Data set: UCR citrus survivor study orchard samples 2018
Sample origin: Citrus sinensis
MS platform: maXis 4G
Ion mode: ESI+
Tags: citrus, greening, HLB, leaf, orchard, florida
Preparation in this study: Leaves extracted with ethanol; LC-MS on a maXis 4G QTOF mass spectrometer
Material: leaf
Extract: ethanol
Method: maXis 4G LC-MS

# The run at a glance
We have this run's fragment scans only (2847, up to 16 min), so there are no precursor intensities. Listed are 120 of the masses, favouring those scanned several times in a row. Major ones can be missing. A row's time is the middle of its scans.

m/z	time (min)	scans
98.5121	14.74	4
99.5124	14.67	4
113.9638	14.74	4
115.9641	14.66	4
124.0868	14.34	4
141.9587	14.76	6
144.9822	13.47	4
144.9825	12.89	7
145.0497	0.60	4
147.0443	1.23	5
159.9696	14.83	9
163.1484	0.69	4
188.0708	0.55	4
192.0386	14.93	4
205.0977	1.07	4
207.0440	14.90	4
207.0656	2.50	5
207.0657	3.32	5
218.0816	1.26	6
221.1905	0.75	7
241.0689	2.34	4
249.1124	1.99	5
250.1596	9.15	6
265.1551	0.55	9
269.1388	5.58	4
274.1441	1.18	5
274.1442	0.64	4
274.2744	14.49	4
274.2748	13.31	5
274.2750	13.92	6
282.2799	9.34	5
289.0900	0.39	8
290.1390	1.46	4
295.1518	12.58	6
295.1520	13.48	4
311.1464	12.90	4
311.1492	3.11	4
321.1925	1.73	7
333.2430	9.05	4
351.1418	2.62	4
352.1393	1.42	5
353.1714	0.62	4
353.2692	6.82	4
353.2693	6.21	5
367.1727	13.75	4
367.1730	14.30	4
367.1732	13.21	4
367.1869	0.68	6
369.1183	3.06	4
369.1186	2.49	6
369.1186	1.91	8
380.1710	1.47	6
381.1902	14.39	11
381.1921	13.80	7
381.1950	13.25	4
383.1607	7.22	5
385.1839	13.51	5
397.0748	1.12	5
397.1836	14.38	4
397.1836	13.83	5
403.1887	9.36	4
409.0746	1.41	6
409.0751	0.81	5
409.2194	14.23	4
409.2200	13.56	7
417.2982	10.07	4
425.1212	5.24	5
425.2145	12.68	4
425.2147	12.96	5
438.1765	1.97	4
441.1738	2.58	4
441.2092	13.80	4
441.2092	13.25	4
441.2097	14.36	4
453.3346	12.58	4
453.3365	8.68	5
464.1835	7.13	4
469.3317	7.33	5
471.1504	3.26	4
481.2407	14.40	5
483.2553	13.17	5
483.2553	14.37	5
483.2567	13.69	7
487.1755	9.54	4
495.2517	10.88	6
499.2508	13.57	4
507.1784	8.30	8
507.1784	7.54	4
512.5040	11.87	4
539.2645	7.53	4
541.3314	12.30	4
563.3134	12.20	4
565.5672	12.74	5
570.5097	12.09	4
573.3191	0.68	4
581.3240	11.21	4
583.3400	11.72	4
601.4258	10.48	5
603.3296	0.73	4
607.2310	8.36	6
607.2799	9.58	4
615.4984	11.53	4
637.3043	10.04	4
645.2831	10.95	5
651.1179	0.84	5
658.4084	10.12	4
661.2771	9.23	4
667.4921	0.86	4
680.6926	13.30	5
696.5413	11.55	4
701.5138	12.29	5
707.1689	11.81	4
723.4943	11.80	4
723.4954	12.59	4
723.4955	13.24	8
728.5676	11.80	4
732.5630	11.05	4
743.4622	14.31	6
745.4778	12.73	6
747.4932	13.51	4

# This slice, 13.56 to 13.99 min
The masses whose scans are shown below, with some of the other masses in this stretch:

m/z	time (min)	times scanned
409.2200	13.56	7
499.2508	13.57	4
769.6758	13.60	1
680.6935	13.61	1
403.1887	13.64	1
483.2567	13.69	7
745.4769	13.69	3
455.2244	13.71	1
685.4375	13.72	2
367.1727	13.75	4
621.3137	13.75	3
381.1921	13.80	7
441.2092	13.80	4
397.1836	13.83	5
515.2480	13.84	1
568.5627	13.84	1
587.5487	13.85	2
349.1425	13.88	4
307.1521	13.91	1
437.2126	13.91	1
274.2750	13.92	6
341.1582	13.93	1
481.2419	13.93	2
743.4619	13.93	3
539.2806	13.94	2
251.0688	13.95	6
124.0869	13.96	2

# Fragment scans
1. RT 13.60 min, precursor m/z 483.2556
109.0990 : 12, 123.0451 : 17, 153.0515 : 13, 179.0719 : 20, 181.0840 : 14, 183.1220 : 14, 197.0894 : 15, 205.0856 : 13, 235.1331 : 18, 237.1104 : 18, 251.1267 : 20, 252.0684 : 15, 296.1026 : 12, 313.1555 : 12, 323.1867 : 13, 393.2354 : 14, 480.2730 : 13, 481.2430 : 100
Unknown.

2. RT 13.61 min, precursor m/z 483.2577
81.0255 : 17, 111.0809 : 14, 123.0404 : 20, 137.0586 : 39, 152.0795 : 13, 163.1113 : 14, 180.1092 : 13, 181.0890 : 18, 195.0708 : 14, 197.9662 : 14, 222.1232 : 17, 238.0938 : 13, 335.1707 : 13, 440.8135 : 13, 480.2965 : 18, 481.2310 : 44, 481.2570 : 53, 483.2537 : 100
Low-mass fragments fit 111.0809 C7H11O+.

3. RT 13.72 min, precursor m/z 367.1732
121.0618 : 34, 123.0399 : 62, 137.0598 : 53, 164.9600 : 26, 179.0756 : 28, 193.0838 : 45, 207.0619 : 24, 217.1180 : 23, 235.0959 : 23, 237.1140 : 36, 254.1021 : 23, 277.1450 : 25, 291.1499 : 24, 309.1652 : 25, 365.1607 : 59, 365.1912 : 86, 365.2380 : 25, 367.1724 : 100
Best ion formula, uncertain: C17H28NaO7+. The call may need more than this one scan.

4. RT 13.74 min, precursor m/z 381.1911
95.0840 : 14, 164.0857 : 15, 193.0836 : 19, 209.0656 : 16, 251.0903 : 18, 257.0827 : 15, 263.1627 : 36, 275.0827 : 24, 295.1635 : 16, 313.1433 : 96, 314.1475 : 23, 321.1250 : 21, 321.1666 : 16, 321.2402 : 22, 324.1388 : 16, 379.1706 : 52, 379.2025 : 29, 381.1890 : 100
Best ion formula, uncertain: C20H29O7+. Much of the strong signal is not assigned to this ion.

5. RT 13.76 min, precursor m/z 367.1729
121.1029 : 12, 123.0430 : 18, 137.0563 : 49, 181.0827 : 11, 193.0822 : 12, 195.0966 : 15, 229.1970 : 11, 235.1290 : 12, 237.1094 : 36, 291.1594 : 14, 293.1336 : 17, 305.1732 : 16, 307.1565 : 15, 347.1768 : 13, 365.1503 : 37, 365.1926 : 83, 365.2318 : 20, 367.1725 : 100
Best ion formula, uncertain: C17H28NaO7+. The call may need more than this one scan.

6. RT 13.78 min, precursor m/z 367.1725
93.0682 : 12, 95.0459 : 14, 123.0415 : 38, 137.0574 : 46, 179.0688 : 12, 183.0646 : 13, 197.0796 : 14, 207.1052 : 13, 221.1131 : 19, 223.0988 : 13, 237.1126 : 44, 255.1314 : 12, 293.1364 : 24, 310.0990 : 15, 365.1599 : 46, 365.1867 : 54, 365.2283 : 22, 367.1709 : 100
Best ion formula, uncertain: C17H28NaO7+. The call may need more than this one scan.

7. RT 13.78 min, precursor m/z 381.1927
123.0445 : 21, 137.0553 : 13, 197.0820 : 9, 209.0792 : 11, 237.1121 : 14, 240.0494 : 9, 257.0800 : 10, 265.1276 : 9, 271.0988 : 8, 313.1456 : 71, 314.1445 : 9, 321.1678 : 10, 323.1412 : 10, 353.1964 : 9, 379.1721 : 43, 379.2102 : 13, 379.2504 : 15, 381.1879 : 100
Losses from the precursor: CO to 353.1964. Low-mass fragments fit 123.0445 C7H7O2+.

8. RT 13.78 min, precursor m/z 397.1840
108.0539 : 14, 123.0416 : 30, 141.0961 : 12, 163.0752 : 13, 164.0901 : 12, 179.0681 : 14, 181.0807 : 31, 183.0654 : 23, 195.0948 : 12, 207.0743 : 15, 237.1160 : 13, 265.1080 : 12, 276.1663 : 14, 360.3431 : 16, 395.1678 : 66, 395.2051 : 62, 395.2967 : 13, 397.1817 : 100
Best ion formula, uncertain: C18H30NaO8+. A better scan would help confirm this.

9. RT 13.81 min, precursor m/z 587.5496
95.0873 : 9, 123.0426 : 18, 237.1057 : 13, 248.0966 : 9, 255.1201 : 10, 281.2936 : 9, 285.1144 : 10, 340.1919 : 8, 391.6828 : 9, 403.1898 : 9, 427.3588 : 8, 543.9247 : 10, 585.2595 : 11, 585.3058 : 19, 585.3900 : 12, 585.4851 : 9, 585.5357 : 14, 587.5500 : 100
Best ion formula, uncertain: C36H72N2NaO2+. This ion alone may not settle the call.

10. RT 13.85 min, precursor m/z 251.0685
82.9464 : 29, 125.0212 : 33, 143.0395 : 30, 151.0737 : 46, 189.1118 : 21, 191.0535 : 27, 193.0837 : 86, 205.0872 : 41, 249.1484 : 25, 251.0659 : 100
Ion formula C14H12NaO3+; adduct and structure open. This ion alone may not settle the call.

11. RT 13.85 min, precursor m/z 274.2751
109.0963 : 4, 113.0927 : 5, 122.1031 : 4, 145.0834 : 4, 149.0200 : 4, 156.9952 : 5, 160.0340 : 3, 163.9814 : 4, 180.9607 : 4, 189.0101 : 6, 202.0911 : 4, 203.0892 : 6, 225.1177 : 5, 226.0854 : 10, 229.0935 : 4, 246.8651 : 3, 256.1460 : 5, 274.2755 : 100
Ion formula C16H36NO2+; adduct and structure open. A better scan would help confirm this.

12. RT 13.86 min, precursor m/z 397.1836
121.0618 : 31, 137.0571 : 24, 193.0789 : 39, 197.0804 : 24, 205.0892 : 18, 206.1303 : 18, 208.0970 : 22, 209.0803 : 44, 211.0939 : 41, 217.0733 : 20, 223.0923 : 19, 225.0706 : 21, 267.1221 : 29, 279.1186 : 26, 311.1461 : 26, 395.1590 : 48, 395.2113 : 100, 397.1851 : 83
Best ion formula, uncertain: C18H30NaO8+. A better scan would help confirm this.

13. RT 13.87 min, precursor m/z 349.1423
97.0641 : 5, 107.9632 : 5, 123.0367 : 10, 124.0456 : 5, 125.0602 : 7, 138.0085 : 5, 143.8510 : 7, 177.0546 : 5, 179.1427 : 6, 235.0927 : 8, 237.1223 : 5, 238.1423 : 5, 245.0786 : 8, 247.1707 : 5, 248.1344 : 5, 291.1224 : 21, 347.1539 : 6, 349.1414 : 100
Best ion formula, uncertain: C20H22NaO4+. This ion alone may not settle the call.

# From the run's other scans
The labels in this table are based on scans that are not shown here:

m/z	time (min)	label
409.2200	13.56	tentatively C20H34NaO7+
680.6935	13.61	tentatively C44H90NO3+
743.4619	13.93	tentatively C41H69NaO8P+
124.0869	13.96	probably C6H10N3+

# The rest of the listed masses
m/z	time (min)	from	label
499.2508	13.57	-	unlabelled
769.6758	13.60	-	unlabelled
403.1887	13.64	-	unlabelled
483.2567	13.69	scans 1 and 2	unlabelled
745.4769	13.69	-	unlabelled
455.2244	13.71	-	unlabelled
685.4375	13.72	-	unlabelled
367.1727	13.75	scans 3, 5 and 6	tentatively C17H28NaO7+
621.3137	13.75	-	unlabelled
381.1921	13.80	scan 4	tentatively C20H29O7+ (the spectrum may be mixed)
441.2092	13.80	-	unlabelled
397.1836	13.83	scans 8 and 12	tentatively C18H30NaO8+
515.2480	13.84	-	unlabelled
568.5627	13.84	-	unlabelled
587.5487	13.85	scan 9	tentatively C36H72N2NaO2+
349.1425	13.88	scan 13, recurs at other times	tentatively C20H22NaO4+ (perhaps background, or a peak's tail)
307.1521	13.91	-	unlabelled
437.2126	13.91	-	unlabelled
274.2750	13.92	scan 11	probably C16H36NO2+
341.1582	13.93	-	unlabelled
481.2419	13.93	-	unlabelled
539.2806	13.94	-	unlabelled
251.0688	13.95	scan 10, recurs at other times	probably C14H12NaO3+ (perhaps background, or a peak's tail)